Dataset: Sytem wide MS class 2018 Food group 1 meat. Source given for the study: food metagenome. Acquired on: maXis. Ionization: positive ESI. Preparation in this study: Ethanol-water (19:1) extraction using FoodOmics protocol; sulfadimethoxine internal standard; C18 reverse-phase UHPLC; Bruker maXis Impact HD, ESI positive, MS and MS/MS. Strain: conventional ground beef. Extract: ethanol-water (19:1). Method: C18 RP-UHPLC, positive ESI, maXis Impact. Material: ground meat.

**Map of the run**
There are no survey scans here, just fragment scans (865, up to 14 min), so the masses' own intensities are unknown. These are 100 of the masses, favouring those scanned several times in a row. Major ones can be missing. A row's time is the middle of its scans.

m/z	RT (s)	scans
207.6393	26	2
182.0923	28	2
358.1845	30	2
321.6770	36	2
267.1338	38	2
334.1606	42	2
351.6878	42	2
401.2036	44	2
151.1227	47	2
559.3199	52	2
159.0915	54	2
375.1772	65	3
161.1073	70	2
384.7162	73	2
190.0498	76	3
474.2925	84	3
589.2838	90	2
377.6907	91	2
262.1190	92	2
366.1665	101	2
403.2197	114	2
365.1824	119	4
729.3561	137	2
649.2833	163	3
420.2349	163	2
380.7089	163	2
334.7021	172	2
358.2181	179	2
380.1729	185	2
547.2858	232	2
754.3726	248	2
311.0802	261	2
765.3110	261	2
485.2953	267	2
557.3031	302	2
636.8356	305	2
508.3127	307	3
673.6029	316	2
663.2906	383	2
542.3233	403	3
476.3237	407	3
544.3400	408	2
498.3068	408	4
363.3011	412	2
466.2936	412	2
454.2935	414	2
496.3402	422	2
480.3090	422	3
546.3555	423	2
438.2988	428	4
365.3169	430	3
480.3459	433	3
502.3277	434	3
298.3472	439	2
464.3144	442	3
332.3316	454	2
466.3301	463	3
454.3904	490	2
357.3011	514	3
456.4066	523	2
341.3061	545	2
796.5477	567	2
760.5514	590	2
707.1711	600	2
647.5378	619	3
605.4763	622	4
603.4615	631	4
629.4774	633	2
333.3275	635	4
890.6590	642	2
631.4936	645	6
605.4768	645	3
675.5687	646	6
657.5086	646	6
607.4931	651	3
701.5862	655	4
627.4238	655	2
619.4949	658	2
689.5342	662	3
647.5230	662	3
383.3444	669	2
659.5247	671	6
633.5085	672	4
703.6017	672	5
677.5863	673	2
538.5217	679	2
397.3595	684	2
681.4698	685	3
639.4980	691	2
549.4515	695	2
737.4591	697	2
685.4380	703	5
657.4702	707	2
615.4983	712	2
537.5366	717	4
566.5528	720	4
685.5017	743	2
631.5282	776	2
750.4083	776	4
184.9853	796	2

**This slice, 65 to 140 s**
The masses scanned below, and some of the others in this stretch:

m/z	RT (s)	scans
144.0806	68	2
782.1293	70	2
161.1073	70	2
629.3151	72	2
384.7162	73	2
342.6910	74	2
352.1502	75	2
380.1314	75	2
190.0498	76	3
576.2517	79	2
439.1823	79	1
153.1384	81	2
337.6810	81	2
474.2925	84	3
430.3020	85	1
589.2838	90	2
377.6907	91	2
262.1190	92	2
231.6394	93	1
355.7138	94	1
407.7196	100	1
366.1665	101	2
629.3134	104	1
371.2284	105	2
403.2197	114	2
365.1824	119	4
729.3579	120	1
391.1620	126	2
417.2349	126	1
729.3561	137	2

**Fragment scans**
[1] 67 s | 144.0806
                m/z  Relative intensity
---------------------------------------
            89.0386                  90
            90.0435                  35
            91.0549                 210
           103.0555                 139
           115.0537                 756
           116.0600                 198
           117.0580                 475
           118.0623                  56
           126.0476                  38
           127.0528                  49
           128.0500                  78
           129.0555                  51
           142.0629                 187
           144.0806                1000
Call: Composition C10H10N+; not identified further. Estimated probability 1.00. Likely class: Indoles and derivatives.
Assigned peaks: 144.0806 C10H10N+ precursor; 128.0500 C9H6N+ loss of CH4; 117.0580 C8H7N+•; 115.0537 C9H7+ loss of CH3N; 91.0549 C7H7+ loss of C3H3N; 89.0386 C7H5+ loss of C3H5N

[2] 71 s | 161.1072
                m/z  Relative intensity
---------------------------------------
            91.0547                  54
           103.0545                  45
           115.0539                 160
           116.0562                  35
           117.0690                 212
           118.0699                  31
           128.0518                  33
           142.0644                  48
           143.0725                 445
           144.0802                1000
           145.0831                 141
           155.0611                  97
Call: Likely Tryptamine, NCCc1c[nH]c2ccccc12 (C10H12N2, [M+H]+). Estimated probability 0.83. Likely class: Indoles and derivatives.
Assigned peaks: 144.0802 C10H10N+ loss of NH3; 143.0725 C10H9N+•; 117.0690 C9H9+ loss of CH4N2; 115.0539 C9H7+ loss of CH6N2; 103.0545 C8H7+ loss of C2H6N2; 91.0547 C7H7+ loss of C3H6N2
Structure candidates for C10H12N2 [M+H]+, most likely first: Tryptamine, NCCc1c[nH]c2ccccc12: 83%; not listed: 17%

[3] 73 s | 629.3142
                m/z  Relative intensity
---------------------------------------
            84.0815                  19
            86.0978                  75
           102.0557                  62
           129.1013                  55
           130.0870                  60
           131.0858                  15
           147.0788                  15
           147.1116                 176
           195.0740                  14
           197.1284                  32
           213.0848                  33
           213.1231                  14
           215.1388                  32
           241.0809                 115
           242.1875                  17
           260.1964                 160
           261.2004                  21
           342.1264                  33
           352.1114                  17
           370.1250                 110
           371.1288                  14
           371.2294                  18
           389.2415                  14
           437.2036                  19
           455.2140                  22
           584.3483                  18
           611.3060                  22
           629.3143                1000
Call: Ion C27H45N6O11+, likely [M+H]+ of C27H44N6O11; structure open. Estimated probability 0.94. Likely class: Polypeptides.
Assigned peaks: 629.3143 C27H45N6O11+ precursor; 611.3060 C27H43N6O10+ loss of H2O; 455.2140 C20H31N4O8+; 370.1250 C15H20N3O8+; 352.1114 C10H18N5O9+; 260.1964 C12H26N3O3+; 242.1875 C12H24N3O2+; 215.1388 C10H19N2O3+; 213.1231 C10H17N2O3+; 197.1284 C10H17N2O2+; 131.0858 C10H11+; 130.0870 C6H12NO2+; 102.0557 C4H8NO2+; 84.0815 C5H10N+
Structure candidates, most likely first: CCC(C)C(NC(=O)C(CCC(=O)O)NC(=O)C(CCC(=O)O)NC(=O)C1CCC(=O)N1)C(=O)NC(CCCCN)C(=O)O as [M+H]+ (in silico): 8%; CC(C)CC(NC(=O)C(CCC(=O)O)NC(=O)C(CCC(=O)O)NC(=O)C1CCC(=O)N1)C(=O)NC(CCCCN)C(=O)O as [M+H]+ (in silico): 7%; CC(C)CC(NC(=O)C(CCC(=O)O)NC(=O)C(CCC(=O)O)NC(=O)C(N)CCC(=O)O)C(=O)NC(CCCCN)C(=O)O as [M+H-H2O]+: 3%; not listed: 82%

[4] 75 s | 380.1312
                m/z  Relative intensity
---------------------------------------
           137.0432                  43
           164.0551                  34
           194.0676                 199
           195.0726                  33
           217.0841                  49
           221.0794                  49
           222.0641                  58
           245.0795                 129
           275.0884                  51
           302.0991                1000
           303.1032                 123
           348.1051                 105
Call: Mass differences fit CH4O to 348.1051. Formula candidates: C13H22N3O10+ 0.25. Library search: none.

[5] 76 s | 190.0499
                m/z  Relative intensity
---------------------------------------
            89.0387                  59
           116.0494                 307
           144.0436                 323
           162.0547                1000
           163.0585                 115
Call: Level 2: Kynurenic acid | C10H7NO3 | [M+H]+ | O=C(O)c1cc(=O)c2ccccc2[nH]1. (Organoheterocyclic compounds / Quinolines and derivatives).
Assigned peaks: 162.0547 C9H8NO2+ loss of CO; 144.0436 C9H6NO+ loss of CH2O2; 116.0494 C8H6N+ loss of C2H2O3; 89.0387 C7H5+

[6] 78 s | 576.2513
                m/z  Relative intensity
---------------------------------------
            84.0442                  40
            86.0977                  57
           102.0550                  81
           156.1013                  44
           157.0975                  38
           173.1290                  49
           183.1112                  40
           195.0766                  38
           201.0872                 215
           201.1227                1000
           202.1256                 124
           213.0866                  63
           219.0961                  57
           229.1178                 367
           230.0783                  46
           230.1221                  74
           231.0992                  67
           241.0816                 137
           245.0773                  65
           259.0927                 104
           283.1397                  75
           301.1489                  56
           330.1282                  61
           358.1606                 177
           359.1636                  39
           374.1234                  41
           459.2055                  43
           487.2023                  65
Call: Ion C23H38N5O12+, likely [M+H]+ of C23H37N5O12; structure open. Estimated probability 0.98. Likely class: Polypeptides.
Assigned peaks: 487.2023 C20H31N4O10+ loss of C3H7NO2; 358.1606 C15H24N3O7+; 301.1489 C11H25O9+; 259.0927 C10H15N2O6+; 245.0773 C9H13N2O6+; 241.0816 C10H13N2O5+; 231.0992 C9H15N2O5+; 230.0783 C8H12N3O5+; 229.1178 C10H17N2O4+; 213.0866 C9H13N2O4+; 201.1227 C9H17N2O3+; 201.0872 C8H13N2O4+; 173.1290 C8H17N2O2+; 156.1013 C8H14NO2+; 102.0550 C4H8NO2+
Structure candidates for C23H37N5O12 [M+H]+, most likely first: CC(C)CC(NC(=O)C(N)CC(=O)O)C(=O)NC(CCC(=O)O)C(=O)NC(CCC(=O)O)C(=O)NC(C)C(=O)O (in silico): 7%; CCC(C)C(NC(=O)C(N)CC(=O)O)C(=O)NC(CCC(=O)O)C(=O)NC(CCC(=O)O)C(=O)NC(C)C(=O)O (in silico): 5%; not listed: 88%

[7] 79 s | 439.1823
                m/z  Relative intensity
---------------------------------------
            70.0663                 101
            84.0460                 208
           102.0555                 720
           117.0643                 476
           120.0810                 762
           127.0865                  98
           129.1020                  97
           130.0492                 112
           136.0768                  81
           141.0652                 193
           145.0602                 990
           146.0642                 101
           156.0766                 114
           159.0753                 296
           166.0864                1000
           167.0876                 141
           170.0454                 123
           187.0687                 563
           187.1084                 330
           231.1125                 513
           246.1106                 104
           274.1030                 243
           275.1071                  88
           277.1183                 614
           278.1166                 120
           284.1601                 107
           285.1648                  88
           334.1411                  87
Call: Ion C19H27N4O8+, likely [M+H]+ of C19H26N4O8; structure open. Estimated probability 0.98. Likely class: Polypeptides.
Assigned peaks: 334.1411 C16H20N3O5+; 284.1601 C13H22N3O4+; 277.1183 C14H17N2O4+; 274.1030 C10H16N3O6+; 231.1125 C13H15N2O2+; 187.1084 C8H15N2O3+; 170.0454 C7H8NO4+; 166.0864 C9H12NO2+; 156.0766 C6H10N3O2+; 145.0602 C5H9N2O3+; 141.0652 C6H9N2O2+; 136.0768 C8H10NO+; 130.0492 C5H8NO3+; 129.1020 C6H13N2O+; 127.0865 C6H11N2O+; 120.0810 C8H10N+; 102.0555 C4H8NO2+; 70.0663 C4H8N+
Structure candidates for C19H26N4O8 [M+H]+, most likely first: NC(CO)C(=O)NCC(=O)NC(CCC(=O)O)C(=O)NC(Cc1ccccc1)C(=O)O (in silico): 23%; not listed: 77%

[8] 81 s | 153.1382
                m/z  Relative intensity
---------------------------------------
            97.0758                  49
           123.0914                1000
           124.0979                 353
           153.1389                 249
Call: Composition C9H17N2+; not identified further. Estimated probability 1.00. Likely class: Azoles.
Assigned peaks: 153.1389 C9H17N2+ precursor; 123.0914 C7H11N2+ loss of C2H6; 97.0758 C5H9N2+ loss of C4H8

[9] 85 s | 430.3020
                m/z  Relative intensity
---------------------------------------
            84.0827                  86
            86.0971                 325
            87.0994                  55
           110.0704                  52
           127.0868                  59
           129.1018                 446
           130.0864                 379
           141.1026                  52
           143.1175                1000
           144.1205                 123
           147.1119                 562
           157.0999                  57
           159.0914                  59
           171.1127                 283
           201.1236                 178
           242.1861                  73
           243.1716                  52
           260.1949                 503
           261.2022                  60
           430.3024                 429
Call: Small ions: 159.0914 C10H11N2+, 147.1119 C6H15N2O2+, 86.0971 C5H12N+. Formula: undetermined. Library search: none.

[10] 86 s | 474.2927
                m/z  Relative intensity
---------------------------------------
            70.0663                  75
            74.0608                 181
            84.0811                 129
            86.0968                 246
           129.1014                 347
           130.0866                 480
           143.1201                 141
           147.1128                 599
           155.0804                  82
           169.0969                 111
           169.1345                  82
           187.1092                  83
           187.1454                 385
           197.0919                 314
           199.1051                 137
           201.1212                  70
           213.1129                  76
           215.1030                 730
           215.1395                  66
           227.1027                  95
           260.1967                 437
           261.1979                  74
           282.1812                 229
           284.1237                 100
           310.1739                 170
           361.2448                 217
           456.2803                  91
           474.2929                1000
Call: Ion C21H40N5O7+, likely [M+H]+ of C21H39N5O7; structure open. Estimated probability 0.96. Likely class: Carboxylic acids and derivatives.
Assigned peaks: 474.2929 C21H40N5O7+ precursor; 456.2803 C21H38N5O6+ loss of H2O; 361.2448 C16H33N4O5+; 284.1237 C12H18N3O5+; 282.1812 C14H24N3O3+; 260.1967 C12H26N3O3+; 227.1027 C10H15N2O4+; 215.1395 C10H19N2O3+; 215.1030 C9H15N2O4+; 199.1051 C4H15N4O5+; 197.0919 C9H13N2O3+; 187.1454 C9H19N2O2+; 187.1092 C8H15N2O3+; 169.1345 C9H17N2O+; 169.0969 C8H13N2O2+; 155.0804 C5H9N5O+•; 147.1128 C6H15N2O2+; 130.0866 C6H12NO2+; 86.0968 C5H12N+; 84.0811 C5H10N+; 74.0608 C3H8NO+
Structure candidates for C21H39N5O7 [M+H]+, most likely first: CC(=O)NC(C)C(=O)NC(C(=O)NC(CC(C)C)C(=O)NC(CCCCN)C(=O)O)C(C)O (in silico): 13%; not listed: 87%

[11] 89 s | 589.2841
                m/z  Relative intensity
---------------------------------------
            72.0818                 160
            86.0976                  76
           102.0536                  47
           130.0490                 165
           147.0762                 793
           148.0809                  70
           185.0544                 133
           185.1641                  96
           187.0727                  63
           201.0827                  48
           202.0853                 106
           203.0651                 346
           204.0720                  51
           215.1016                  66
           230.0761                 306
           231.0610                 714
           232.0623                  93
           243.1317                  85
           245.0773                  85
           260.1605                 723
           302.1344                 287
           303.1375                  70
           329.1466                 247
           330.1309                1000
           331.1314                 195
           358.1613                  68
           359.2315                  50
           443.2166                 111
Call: Ion C24H41N6O11+, likely [M+H]+ of C24H40N6O11; structure open. Estimated probability 0.97. Likely class: Carboxylic acids and derivatives.
Assigned peaks: 358.1613 C15H24N3O7+; 330.1309 C13H20N3O7+; 302.1344 C12H20N3O6+; 260.1605 C11H22N3O4+; 243.1317 C6H19N4O6+; 231.0610 C8H11N2O6+; 204.0720 C5H10N5O4+; 185.1641 C10H21N2O+; 147.0762 C5H11N2O3+; 86.0976 C5H12N+; 72.0818 C4H10N+

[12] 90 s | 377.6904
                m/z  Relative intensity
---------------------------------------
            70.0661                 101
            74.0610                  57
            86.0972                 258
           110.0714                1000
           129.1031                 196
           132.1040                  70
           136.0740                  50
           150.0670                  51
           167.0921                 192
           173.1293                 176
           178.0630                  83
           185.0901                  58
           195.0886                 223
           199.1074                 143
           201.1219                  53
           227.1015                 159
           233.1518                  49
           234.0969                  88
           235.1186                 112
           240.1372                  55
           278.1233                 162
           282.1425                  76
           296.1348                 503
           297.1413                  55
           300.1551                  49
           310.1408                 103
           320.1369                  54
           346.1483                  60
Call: Small ions: 129.1031 C6H13N2O+, 86.0972 C5H12N+, 74.0610 C3H8NO+, 70.0661 C4H8N+. Formula: undetermined. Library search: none.

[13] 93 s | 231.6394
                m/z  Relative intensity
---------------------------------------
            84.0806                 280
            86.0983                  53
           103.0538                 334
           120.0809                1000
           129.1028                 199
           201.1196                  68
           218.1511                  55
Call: Formula: undetermined. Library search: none.

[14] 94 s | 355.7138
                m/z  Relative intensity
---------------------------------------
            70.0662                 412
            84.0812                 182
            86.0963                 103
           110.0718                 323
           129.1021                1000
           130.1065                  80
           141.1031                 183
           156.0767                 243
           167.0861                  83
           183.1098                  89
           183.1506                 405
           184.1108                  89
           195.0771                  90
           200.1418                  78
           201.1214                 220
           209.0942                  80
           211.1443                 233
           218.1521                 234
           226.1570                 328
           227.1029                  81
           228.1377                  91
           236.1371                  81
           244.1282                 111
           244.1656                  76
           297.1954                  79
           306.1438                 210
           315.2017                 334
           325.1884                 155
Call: Small ions: 141.1031 C7H13N2O+, 86.0963 C5H12N+, 84.0812 C5H10N+, 70.0662 C4H8N+. Formula: undetermined. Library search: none.

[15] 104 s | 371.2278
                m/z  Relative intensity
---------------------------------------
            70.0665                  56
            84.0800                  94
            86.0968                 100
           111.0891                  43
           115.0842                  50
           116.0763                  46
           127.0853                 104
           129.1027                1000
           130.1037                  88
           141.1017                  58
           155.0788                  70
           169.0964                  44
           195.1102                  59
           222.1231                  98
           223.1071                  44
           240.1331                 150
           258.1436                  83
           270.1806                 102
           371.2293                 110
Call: Composition C17H31N4O5+; not identified further. Estimated probability 1.00.
Assigned peaks: 371.2293 C17H31N4O5+ precursor; 270.1806 C13H24N3O3+; 258.1436 C11H20N3O4+; 240.1331 C11H18N3O3+; 223.1071 C11H15N2O3+; 222.1231 C11H16N3O2+; 169.0964 C8H13N2O2+; 141.1017 C7H13N2O+; 129.1027 C6H13N2O+; 86.0968 C5H12N+; 84.0800 C5H10N+
Structure candidates, most likely first: Glu-Lys-Leu, CC(C)CC(NC(=O)C(CCCCN)NC(=O)C(N)CCC(=O)O)C(=O)O as [M+H-H2O]+: 6%; CC(C)CC(NC(=O)C(CCCCN)NC(=O)C1CCC(=O)N1)C(=O)O as [M+H]+ (in silico): 4%; Glu-Lys-Ile, CCC(C)C(NC(=O)C(CCCCN)NC(=O)C(N)CCC(=O)O)C(=O)O as [M+H-H2O]+: 4%; not listed: 86%

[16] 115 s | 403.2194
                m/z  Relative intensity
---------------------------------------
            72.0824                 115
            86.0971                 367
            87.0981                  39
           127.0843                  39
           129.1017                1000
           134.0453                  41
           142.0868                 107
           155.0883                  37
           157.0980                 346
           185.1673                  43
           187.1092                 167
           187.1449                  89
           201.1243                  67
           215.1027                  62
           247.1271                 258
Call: Ion C17H31N4O7+, likely [M+H]+ of C17H30N4O7; structure open. Estimated probability 0.99. Likely class: Polypeptides.
Assigned peaks: 215.1027 C9H15N2O4+; 201.1243 C9H17N2O3+; 187.1449 C9H19N2O2+; 187.1092 C8H15N2O3+; 157.0980 C7H13N2O2+; 142.0868 C7H12NO2+; 134.0453 C4H8NO4+; 129.1017 C6H13N2O+; 86.0971 C5H12N+
Structure candidates for C17H30N4O7 [M+H]+, most likely first: CC(C)CC(NC(=O)C(NC(=O)CN)C(C)C)C(=O)NC(CC(=O)O)C(=O)O (in silico): 18%; CCC(C)C(NC(=O)C(NC(=O)CN)C(C)C)C(=O)NC(CC(=O)O)C(=O)O (in silico): 3%; not listed: 79%

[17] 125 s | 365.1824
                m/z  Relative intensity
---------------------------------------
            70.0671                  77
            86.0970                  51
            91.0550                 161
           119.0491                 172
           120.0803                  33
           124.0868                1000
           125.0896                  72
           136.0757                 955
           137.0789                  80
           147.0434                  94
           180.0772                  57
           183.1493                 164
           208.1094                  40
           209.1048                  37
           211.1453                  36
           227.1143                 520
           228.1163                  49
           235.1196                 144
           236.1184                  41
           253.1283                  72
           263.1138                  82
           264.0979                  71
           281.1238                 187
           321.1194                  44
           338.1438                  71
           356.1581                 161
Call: Small ions: 91.0550 C7H7+, 86.0970 C5H12N+. Formula candidates: C17H25N4O5+ 0.08. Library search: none.

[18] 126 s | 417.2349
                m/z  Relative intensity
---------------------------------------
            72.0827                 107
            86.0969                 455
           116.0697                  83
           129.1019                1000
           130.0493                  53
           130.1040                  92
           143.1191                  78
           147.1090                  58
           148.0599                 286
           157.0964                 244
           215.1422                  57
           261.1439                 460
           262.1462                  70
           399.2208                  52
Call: Ion C18H33N4O7+, likely [M+H]+ of C18H32N4O7; structure open. Estimated probability 0.98. Likely class: Polypeptides.
Assigned peaks: 261.1439 C11H21N2O5+; 157.0964 C7H13N2O2+; 148.0599 C5H10NO4+; 143.1191 C7H15N2O+; 130.0493 C5H8NO3+; 129.1019 C6H13N2O+; 86.0969 C5H12N+
Structure candidates for C18H32N4O7 [M+H]+, most likely first: CC(C)CC(NC(=O)C(NC(=O)CN)C(C)C)C(=O)NC(CCC(=O)O)C(=O)O (in silico): 8%; CCC(C)C(NC(=O)C(NC(=O)CN)C(C)C)C(=O)NC(CCC(=O)O)C(=O)O (in silico): 4%; not listed: 88%

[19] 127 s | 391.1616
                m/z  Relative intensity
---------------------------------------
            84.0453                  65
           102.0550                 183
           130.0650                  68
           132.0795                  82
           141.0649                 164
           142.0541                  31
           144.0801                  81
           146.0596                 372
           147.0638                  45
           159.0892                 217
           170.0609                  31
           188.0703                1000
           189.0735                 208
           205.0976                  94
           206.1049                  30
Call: Ion C18H23N4O6+, likely [M+H]+ of C18H22N4O6; structure open. Estimated probability 1.00. Likely class: Carboxylic acids and derivatives.
Assigned peaks: 205.0976 C11H13N2O2+; 188.0703 C11H10NO2+; 146.0596 C9H8NO+; 144.0801 C10H10N+; 130.0650 C9H8N+; 102.0550 C4H8NO2+; 84.0453 C4H6NO+

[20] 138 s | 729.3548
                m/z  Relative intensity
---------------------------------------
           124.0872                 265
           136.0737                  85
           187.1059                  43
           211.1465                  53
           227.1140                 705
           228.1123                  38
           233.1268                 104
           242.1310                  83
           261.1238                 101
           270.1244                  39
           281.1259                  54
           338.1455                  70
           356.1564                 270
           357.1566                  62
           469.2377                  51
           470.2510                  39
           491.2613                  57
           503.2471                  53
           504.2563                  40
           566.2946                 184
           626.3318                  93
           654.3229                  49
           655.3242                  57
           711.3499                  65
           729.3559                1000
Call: Ion C34H49N8O10+, likely [M+H]+ of C34H48N8O10; structure open. Estimated probability 0.96. Likely class: Polypeptides.
Assigned peaks: 729.3559 C34H49N8O10+ precursor; 711.3499 C34H47N8O9+ loss of H2O; 655.3242 C31H43N8O8+ loss of C3H6O2; 654.3229 C32H44N7O8+ loss of C2H5NO2; 626.3318 C31H44N7O7+; 270.1244 C15H16N3O2+; 261.1238 C14H17N2O3+; 242.1310 C16H18O2+•; 233.1268 C9H13N8+; 124.0872 C6H10N3+

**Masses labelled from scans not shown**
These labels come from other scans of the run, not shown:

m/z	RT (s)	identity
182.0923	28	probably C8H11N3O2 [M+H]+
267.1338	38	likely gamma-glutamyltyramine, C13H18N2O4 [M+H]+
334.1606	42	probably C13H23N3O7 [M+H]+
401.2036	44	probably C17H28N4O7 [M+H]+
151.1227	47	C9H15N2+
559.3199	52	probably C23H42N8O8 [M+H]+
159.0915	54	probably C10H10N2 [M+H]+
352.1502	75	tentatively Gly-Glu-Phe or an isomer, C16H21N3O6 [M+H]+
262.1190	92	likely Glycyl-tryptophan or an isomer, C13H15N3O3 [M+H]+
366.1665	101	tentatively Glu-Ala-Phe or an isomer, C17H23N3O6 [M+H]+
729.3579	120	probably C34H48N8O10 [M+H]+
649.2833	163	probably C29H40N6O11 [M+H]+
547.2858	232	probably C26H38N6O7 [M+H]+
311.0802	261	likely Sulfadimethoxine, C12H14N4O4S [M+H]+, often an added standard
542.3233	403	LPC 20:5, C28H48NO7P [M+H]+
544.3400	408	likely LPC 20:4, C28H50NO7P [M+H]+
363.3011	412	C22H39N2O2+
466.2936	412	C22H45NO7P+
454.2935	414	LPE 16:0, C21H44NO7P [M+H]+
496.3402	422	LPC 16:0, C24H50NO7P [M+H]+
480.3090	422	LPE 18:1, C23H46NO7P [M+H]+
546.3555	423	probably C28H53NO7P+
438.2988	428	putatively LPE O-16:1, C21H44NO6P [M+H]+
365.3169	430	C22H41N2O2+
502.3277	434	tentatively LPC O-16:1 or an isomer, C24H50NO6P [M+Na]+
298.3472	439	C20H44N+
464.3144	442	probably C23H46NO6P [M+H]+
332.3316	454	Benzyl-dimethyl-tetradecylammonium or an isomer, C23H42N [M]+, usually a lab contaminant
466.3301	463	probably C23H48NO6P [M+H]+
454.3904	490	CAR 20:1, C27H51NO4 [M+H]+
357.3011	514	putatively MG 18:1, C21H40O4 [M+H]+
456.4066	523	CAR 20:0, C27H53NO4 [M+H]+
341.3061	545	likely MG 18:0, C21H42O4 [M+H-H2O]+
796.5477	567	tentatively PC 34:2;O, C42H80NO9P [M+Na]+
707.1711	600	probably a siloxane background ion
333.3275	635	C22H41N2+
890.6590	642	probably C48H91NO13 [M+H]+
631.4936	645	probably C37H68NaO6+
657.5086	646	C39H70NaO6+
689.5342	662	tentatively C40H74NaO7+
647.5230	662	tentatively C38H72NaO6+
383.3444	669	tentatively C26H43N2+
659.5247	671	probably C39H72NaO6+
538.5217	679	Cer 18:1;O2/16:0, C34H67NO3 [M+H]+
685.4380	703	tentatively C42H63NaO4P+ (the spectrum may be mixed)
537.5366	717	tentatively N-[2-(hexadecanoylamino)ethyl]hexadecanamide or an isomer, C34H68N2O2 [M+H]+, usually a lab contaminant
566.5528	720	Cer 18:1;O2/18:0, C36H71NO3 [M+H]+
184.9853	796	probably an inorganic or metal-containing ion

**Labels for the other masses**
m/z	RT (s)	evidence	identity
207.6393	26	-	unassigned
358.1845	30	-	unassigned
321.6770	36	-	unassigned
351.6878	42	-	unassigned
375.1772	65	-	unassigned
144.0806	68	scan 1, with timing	probably [M+H-NH3]+ of the molecule that gives 161.1073 (likely Tryptamine)
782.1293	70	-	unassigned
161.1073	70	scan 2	likely Tryptamine, C10H12N2 [M+H]+
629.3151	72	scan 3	probably C27H44N6O11 [M+H]+
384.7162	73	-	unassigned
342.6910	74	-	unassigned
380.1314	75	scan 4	unassigned
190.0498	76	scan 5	putatively Kynurenic acid, C10H7NO3 [M+H]+
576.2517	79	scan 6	probably C23H37N5O12 [M+H]+
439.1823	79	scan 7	probably C19H26N4O8 [M+H]+
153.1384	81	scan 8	C9H17N2+
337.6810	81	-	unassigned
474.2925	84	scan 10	probably C21H39N5O7 [M+H]+
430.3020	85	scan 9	unassigned
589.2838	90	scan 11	probably C24H40N6O11 [M+H]+
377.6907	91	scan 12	unassigned
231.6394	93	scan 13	unassigned
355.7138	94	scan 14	unassigned
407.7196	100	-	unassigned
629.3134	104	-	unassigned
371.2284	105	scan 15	C17H31N4O5+
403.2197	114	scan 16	probably C17H30N4O7 [M+H]+
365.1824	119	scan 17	unassigned
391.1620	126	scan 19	probably C18H22N4O6 [M+H]+
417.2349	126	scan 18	probably C18H32N4O7 [M+H]+
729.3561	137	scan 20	probably C34H48N8O10 [M+H]+
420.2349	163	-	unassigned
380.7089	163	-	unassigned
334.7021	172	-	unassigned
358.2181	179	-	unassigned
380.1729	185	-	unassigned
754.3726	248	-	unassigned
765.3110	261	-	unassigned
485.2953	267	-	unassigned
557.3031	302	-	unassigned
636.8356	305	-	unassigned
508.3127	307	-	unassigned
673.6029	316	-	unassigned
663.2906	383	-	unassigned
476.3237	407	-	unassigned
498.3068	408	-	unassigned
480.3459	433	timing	probably [M+H]+ of the molecule that gives 502.3277 (tentatively LPC O-16:1 or an isomer)
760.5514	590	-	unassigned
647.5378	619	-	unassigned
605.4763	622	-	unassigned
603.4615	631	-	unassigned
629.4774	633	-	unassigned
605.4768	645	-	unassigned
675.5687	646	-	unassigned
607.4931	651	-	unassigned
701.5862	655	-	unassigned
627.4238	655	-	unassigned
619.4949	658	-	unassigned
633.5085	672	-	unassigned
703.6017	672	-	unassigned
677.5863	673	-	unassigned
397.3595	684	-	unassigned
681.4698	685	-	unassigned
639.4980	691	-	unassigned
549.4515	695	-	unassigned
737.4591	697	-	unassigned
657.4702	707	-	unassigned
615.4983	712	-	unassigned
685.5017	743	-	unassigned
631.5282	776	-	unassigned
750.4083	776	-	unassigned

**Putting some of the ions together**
- At 70 s, 2 masses probably come from one molecule, likely Tryptamine (C10H12N2): 161.1073 [M+H]+ and 144.0806 [M+H-NH3]+.
- At 434 s, 2 masses probably come from one molecule, tentatively LPC O-16:1 or an isomer (C24H50NO6P): 502.3277 [M+Na]+ and 480.3459 [M+H]+.